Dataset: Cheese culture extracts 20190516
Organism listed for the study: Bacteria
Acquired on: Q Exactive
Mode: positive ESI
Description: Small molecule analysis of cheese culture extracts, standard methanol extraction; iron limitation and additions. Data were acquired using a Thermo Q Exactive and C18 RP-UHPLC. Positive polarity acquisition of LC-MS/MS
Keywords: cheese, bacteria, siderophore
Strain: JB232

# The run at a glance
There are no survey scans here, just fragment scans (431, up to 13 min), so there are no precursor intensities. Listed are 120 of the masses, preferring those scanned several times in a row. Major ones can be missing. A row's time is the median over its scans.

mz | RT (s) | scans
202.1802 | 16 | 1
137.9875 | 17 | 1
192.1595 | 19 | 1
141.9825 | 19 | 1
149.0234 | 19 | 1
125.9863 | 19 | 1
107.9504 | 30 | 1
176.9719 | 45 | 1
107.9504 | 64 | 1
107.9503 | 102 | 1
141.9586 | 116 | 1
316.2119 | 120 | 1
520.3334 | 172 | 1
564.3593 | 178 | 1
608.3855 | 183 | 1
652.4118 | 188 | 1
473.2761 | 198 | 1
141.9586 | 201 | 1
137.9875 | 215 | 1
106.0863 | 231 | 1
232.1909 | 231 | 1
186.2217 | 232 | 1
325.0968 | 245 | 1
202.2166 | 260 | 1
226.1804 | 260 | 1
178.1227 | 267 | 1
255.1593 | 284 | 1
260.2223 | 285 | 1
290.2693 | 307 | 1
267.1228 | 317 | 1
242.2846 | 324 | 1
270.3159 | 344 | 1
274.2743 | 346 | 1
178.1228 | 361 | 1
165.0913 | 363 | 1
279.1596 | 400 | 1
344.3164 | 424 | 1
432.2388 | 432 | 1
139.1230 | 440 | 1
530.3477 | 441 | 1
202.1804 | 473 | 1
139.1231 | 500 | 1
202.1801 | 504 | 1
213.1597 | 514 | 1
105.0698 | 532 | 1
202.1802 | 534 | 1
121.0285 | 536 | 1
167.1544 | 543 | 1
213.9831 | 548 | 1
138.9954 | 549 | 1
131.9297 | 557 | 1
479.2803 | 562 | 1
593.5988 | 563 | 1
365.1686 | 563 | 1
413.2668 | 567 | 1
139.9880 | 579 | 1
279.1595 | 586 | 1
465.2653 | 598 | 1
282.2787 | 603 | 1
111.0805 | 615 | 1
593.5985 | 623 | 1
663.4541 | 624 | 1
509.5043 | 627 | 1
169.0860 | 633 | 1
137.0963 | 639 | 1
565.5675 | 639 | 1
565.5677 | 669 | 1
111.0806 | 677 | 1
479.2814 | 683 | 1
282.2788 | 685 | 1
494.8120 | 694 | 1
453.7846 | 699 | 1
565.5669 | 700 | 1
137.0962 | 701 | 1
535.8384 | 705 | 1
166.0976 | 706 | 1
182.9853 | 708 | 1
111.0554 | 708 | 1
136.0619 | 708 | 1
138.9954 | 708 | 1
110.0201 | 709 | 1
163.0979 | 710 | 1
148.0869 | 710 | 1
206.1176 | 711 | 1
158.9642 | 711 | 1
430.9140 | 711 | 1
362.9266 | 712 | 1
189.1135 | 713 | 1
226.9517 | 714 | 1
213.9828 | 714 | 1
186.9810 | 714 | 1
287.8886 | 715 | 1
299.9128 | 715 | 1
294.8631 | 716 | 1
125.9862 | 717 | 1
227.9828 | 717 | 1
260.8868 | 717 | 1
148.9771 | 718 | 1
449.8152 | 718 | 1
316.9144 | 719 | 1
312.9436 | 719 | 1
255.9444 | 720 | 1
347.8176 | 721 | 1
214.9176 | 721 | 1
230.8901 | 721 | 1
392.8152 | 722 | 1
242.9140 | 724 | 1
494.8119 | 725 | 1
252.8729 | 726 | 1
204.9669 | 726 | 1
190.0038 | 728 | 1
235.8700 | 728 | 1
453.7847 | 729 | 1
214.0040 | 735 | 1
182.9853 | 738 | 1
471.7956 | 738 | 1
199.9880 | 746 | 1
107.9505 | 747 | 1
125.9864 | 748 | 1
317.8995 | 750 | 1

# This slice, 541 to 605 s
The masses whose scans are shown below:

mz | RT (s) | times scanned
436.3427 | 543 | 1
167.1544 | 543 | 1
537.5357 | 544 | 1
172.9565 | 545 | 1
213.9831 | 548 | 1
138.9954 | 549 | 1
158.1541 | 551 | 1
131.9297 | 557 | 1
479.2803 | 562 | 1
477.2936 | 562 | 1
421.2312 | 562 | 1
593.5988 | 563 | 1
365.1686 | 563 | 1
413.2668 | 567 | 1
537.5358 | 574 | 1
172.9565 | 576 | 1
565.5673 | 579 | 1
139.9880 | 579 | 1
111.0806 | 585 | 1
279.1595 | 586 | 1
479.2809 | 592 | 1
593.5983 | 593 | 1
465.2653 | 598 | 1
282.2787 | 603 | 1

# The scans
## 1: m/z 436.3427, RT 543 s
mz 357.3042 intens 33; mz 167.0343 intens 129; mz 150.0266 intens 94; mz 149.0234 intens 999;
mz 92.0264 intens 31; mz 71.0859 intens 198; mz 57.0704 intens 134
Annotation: Ion C26H46NO4+, likely [M+NH4]+ of C26H42O4; structure open.
Ranked candidates for C26H42O4 [M+NH4]+:
  0.11 Dinonyl phthalate, CCCCCCCCCOC(=O)c1ccccc1C(=O)OCCCCCCCCC
  0.05 Octyl decyl phthalate, CCCCCCCCCCOC(=O)c1ccccc1C(=O)OCCCCCCCC
  0.04 1-O-heptyl 2-O-undecyl benzene-1,2-dicarboxylate, CCCCCCCCCCCOC(=O)c1ccccc1C(=O)OCCCCCCC
  0.03 bis(2-ethylheptyl) benzene-1,2-dicarboxylate, CCCCCC(CC)COC(=O)c1ccccc1C(=O)OCC(CC)CCCCC
  0.77 not listed
Peak formulas, by exact mass:
  57.0704: C4H9+
  71.0859: C5H11+
  149.0234: C8H5O3+
  167.0343: C8H7O4+

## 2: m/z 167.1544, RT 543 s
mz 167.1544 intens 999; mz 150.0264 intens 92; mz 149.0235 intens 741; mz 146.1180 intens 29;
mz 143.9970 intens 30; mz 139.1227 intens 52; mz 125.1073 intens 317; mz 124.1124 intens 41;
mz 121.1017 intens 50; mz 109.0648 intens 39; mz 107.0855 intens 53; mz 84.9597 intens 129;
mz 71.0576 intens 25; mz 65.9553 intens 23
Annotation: Best ion formula, uncertain: C10H19N2+. This spectrum alone may not be enough to confirm it.

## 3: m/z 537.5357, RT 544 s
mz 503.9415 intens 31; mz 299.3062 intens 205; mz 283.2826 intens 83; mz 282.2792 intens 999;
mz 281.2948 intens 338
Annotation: Tentatively N-[2-(hexadecanoylamino)ethyl]hexadecanamide, CCCCCCCCCCCCCCCC(=O)NCCNC(=O)CCCCCCCCCCCCCCC or a related isomer (C34H68N2O2, [M+H]+).
Peak formulas, by exact mass:
  281.2948: C18H37N2+
  282.2792: C18H36NO+
  299.3062: C18H39N2O+

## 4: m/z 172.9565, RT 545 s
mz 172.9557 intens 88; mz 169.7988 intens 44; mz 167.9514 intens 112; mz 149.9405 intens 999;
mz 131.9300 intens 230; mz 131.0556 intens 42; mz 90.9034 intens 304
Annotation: Reads as inorganic or metal-containing ion.

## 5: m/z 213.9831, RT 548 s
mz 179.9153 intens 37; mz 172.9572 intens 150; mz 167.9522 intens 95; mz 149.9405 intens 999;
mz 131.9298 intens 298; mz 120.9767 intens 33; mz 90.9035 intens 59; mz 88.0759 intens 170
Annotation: Reads as inorganic or metal-containing ion.

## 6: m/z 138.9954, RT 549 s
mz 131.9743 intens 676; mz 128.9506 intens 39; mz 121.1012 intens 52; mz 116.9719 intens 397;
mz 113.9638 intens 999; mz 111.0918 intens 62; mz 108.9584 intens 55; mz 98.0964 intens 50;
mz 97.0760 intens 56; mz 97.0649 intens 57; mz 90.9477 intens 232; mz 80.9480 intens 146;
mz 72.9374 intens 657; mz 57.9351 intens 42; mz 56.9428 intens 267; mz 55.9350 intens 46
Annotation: Reads as inorganic or metal-containing ion.

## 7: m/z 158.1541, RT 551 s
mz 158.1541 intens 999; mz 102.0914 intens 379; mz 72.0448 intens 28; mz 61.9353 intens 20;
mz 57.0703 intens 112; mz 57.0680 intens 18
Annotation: Ion C9H20NO+, likely [M+H]+ of C9H19NO; structure open.
Ranked candidates for C9H19NO [M+H]+:
  0.40 N,N-dibutylformamide, CCCCN(C=O)CCCC
  0.06 N-butyl-N-(2-methylpropyl)formamide, CCCCN(C=O)CC(C)C
  0.06 N-tert-butyl-2,2-dimethylpropanamide, CC(C)(C)NC(=O)C(C)(C)C
  0.48 not listed
Peak formulas, by exact mass:
  57.0703: C4H9+
  72.0448: C3H6NO+ (C6H14 lost)
  102.0914: C5H12NO+ (C4H8 lost)
  158.1541: precursor

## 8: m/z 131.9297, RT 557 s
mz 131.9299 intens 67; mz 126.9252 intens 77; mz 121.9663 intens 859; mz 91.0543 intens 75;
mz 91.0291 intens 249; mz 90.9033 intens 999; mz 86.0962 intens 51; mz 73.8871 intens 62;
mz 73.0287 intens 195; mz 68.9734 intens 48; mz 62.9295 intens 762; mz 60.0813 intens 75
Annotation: Reads as inorganic or metal-containing ion.

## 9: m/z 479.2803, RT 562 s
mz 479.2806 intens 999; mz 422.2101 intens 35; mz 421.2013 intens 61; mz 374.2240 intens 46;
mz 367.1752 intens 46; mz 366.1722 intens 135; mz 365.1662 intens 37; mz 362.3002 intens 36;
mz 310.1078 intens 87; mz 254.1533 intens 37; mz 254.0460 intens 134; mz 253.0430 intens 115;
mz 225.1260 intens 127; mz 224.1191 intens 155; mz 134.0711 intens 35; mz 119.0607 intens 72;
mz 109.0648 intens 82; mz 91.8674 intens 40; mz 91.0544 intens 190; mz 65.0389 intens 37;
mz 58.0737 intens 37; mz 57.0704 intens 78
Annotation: Best ion formula, uncertain: C31H35N4O+.
Ranked candidates for C31H34N4O [M+H]+:
  0.14 CCCCCCCc1cc2ccccc2c(N=Nc2ccc(N=Nc3cccc(C)c3)c(C)c2)c1O
  0.14 Cc1ccccc1N=Nc1ccc(N=Nc2c(O)cc(CCCCC(C)C)c3ccccc23)c(C)c1
  0.72 not listed
Peak formulas, by exact mass:
  57.0704: C4H9+
  65.0389: C5H5+
  91.0544: C7H7+
  109.0648: C7H9O+
  119.0607: C7H7N2+
  134.0711: C7H8N3+
  224.1191: C14H14N3+
  225.1260: C14H15N3+•
  365.1662: C25H21N2O+
  366.1722: C25H22N2O+•
  374.2240: C24H28N3O+
  421.2013: C27H25N4O+ (C4H10 lost)
  422.2101: C27H26N4O+•
  479.2806: precursor

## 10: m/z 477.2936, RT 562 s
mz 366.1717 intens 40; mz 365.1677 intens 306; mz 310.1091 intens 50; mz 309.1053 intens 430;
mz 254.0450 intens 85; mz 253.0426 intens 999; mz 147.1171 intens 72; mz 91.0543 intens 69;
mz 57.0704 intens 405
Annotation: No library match. Candidate ion formulas, none certain: C24H42N2NaO6+, score 0.28.

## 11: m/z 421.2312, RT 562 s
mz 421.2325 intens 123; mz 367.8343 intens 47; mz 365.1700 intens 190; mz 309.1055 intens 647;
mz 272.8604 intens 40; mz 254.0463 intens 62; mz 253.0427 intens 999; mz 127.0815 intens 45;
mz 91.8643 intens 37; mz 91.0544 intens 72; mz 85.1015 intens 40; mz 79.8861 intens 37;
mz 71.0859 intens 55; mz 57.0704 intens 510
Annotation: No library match. Candidate ion formulas, none certain: C26H33N2OS+, score 0.75; C20H34N2NaO6+, score 0.21. If right, neutral C26H32N2OS, [M+H]+. If C26H33N2OS+: assigned ions: 365.1700 C22H25N2OS+, 309.1055 C18H17N2OS+, 253.0427 C14H9N2OS+, 91.0544 C7H7+, 71.0859 C5H11+, 57.0704 C4H9+.

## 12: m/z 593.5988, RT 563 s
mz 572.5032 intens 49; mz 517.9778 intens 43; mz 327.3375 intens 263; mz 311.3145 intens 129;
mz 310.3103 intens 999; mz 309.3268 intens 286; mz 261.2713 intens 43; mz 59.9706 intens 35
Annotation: [M+H]+ of C38H76N2O2; probably CCCCCCCCCCCCCCCCCC(=O)NCCNC(=O)CCCCCCCCCCCCCCCCC or a near isomer.
Peak formulas, by exact mass:
  309.3268: C20H41N2+
  310.3103: C20H40NO+
  327.3375: C20H43N2O+

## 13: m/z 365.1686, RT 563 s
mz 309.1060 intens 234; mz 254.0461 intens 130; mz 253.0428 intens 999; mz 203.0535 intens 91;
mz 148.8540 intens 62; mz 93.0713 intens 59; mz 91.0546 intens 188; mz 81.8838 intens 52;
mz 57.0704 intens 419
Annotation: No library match. Candidate ion formulas, none certain: C22H25N2OS+, score 0.74. If right, neutral C22H24N2OS, [M+H]+. If C22H25N2OS+: assigned ions: 309.1060 C18H17N2OS+, 253.0428 C14H9N2OS+, 203.0535 C12H11OS+, 91.0546 C7H7+, 57.0704 C4H9+. Precursor loses C4H8 to 309.1060.

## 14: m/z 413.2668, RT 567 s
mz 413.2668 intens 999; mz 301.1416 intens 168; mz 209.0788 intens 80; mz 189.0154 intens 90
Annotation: Ion C24H38NaO4+, likely [M+Na]+ of C24H38O4; structure open. Likely class: Benzene and substituted derivatives.
Peak formulas, by exact mass:
  189.0154: C8H6NaO4+
  209.0788: C9H14NaO4+
  301.1416: C16H22NaO4+
  413.2668: precursor

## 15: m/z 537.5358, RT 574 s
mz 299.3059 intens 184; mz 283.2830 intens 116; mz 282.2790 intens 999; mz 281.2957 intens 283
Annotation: Tentatively N-[2-(hexadecanoylamino)ethyl]hexadecanamide, CCCCCCCCCCCCCCCC(=O)NCCNC(=O)CCCCCCCCCCCCCCC or a related isomer (C34H68N2O2, [M+H]+).
Peak formulas, by exact mass:
  281.2957: C18H37N2+
  282.2790: C18H36NO+
  299.3059: C18H39N2O+

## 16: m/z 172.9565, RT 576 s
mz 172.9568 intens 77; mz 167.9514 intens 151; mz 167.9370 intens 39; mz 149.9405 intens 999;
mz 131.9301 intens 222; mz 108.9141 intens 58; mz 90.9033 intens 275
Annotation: Reads as inorganic or metal-containing ion.

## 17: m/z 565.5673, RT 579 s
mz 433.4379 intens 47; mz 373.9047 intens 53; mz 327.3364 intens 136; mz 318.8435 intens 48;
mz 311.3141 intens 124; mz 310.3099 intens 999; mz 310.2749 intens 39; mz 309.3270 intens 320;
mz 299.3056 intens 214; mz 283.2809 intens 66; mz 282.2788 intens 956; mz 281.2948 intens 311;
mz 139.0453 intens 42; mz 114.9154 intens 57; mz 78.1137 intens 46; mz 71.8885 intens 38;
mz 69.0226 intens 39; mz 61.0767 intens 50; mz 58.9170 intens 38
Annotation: [M+H]+ of C36H72N2O2; probably N-[2-(hexadecanoylamino)ethyl]octadecanamide, CCCCCCCCCCCCCCCCCC(=O)NCCNC(=O)CCCCCCCCCCCCCCC or a near isomer. Likely class: Fatty Acyls.
Peak formulas, by exact mass:
  61.0767: C2H9N2+
  281.2948: C18H37N2+
  282.2788: C18H36NO+
  299.3056: C18H39N2O+
  309.3270: C20H41N2+
  310.3099: C20H40NO+
  327.3364: C20H43N2O+

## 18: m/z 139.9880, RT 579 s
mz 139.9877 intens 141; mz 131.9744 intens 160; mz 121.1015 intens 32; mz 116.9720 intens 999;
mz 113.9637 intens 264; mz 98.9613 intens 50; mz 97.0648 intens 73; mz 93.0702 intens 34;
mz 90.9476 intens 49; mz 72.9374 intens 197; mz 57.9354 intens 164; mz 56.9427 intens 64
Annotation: Reads as inorganic or metal-containing ion.

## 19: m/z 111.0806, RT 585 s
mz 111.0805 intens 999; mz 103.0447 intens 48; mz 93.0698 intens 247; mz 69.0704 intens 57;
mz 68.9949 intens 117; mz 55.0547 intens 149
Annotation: Composition C7H11O+; not identified further.
Peak formulas, by exact mass:
  55.0547: C4H7+ (C3H4O lost)
  69.0704: C5H9+ (C2H2O lost)
  93.0698: C7H9+ (H2O lost)
  111.0805: precursor

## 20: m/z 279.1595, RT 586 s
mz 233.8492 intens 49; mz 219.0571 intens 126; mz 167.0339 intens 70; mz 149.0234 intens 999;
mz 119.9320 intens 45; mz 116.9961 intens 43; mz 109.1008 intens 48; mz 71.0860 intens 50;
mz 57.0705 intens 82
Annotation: Tentatively MEHP, CCCCC(CC)COC(=O)c1ccccc1C(=O)O or a related isomer (C16H22O4, [M+H]+). Likely class: Benzene and substituted derivatives.
Ranked candidates for C16H22O4 [M+H]+:
  0.36 MEHP, CCCCC(CC)COC(=O)c1ccccc1C(=O)O
  0.04 Octyl hydrogen phthalate, CCCCCCCCOC(=O)c1ccccc1C(=O)O
  0.60 not listed
Peak formulas, by exact mass:
  57.0705: C4H9+
  71.0860: C5H11+
  109.1008: C8H13+
  149.0234: C8H5O3+
  167.0339: C8H7O4+

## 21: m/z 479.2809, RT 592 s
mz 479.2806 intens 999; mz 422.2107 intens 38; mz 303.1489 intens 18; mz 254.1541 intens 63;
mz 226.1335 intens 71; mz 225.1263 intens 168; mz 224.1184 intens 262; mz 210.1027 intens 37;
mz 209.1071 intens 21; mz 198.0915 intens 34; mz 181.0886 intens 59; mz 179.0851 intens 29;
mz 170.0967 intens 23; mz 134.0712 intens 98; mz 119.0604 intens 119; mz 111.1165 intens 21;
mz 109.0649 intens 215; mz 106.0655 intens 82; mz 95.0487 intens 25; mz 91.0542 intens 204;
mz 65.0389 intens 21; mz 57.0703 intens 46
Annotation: Ion C31H35N4O+, likely [M+H]+ of C31H34N4O; structure open.
Peak formulas, by exact mass:
  57.0703: C4H9+
  65.0389: C5H5+
  91.0542: C7H7+
  95.0487: C6H7O+
  106.0655: C7H8N+
  109.0649: C7H9O+
  111.1165: C8H15+
  119.0604: C7H7N2+
  134.0712: C7H8N3+
  170.0967: C12H12N+
  179.0851: C14H11+
  181.0886: C13H11N+•
  198.0915: C13H12NO+
  209.1071: C14H13N2+
  210.1027: C13H12N3+
  224.1184: C14H14N3+
  225.1263: C14H15N3+•
  226.1335: C14H16N3+
  254.1541: C17H20NO+
  303.1489: C20H19N2O+
  422.2107: C27H26N4O+•
  479.2806: precursor

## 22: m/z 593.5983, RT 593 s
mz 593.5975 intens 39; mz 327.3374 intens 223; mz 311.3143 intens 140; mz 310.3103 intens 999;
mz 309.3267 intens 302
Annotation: [M+H]+ of C38H76N2O2; probably CCCCCCCCCCCCCCCCCC(=O)NCCNC(=O)CCCCCCCCCCCCCCCCC or a near isomer. Likely class: Fatty Acyls.
Peak formulas, by exact mass:
  309.3267: C20H41N2+
  310.3103: C20H40NO+
  327.3374: C20H43N2O+
  593.5975: precursor

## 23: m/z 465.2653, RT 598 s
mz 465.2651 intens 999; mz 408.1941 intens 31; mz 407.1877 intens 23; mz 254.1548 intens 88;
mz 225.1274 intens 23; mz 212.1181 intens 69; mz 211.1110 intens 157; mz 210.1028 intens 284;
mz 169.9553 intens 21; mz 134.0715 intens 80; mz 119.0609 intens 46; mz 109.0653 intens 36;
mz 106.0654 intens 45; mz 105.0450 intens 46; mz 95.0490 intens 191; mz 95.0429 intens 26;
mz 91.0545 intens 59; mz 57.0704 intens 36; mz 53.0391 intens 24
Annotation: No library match. Candidate ion formulas, none certain: C30H33N4O+, score 0.61. If right, neutral C30H32N4O, [M+H]+. If C30H33N4O+: assigned ions: 407.1877 C26H23N4O+, 254.1548 C17H20NO+, 225.1274 C16H17O+, 212.1181 C13H14N3+, 210.1028 C13H12N3+, 134.0715 C7H8N3+, 119.0609 C7H7N2+, 109.0653 C7H9O+, 106.0654 C7H8N+, 105.0450 C6H5N2+, 95.0490 C6H7O+, 91.0545 C7H7+, 57.0704 C4H9+, 53.0391 C4H5+.

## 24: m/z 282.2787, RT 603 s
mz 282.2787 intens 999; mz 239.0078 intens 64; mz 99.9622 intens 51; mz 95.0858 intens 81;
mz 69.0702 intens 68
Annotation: Composition C18H36NO+; not identified further.
Peak formulas, by exact mass:
  69.0702: C5H9+
  95.0858: C7H11+
  282.2787: precursor

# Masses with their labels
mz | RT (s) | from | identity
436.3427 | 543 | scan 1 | probably C26H42O4 [M+NH4]+
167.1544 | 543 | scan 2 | tentatively C10H19N2+
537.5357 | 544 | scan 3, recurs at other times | tentatively N-[2-(hexadecanoylamino)ethyl]hexadecanamide or an isomer, C34H68N2O2 [M+H]+, usually a lab contaminant (perhaps background, or a peak's tail)
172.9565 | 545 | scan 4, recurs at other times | probably an inorganic or metal-containing ion (perhaps background, or a peak's tail)
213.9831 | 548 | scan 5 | probably an inorganic or metal-containing ion
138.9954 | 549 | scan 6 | probably an inorganic or metal-containing ion
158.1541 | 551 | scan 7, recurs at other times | probably C9H19NO [M+H]+ (perhaps background, or a peak's tail)
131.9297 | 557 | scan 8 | probably an inorganic or metal-containing ion
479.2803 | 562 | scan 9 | tentatively C31H35N4O+
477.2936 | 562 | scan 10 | unknown
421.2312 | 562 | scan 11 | unknown
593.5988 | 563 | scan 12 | likely CCCCCCCCCCCCCCCCCC(=O)NCCNC(=O)CCCCCCCCCCCCCCCCC or an isomer, C38H76N2O2 [M+H]+, usually a lab contaminant
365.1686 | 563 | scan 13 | unknown
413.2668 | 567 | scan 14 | probably C24H38O4 [M+Na]+
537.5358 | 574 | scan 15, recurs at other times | tentatively N-[2-(hexadecanoylamino)ethyl]hexadecanamide or an isomer, C34H68N2O2 [M+H]+, usually a lab contaminant (perhaps background, or a peak's tail)
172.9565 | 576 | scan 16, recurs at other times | probably an inorganic or metal-containing ion (perhaps background, or a peak's tail)
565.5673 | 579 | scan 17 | likely N-[2-(hexadecanoylamino)ethyl]octadecanamide or an isomer, C36H72N2O2 [M+H]+, usually a lab contaminant
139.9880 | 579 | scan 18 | probably an inorganic or metal-containing ion
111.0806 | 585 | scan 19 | C7H11O+
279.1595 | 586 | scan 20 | tentatively MEHP or an isomer, C16H22O4 [M+H]+, usually a lab contaminant
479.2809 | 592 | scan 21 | probably C31H34N4O [M+H]+
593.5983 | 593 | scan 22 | likely CCCCCCCCCCCCCCCCCC(=O)NCCNC(=O)CCCCCCCCCCCCCCCCC or an isomer, C38H76N2O2 [M+H]+, usually a lab contaminant
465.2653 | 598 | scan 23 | unknown
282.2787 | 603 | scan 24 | C18H36NO+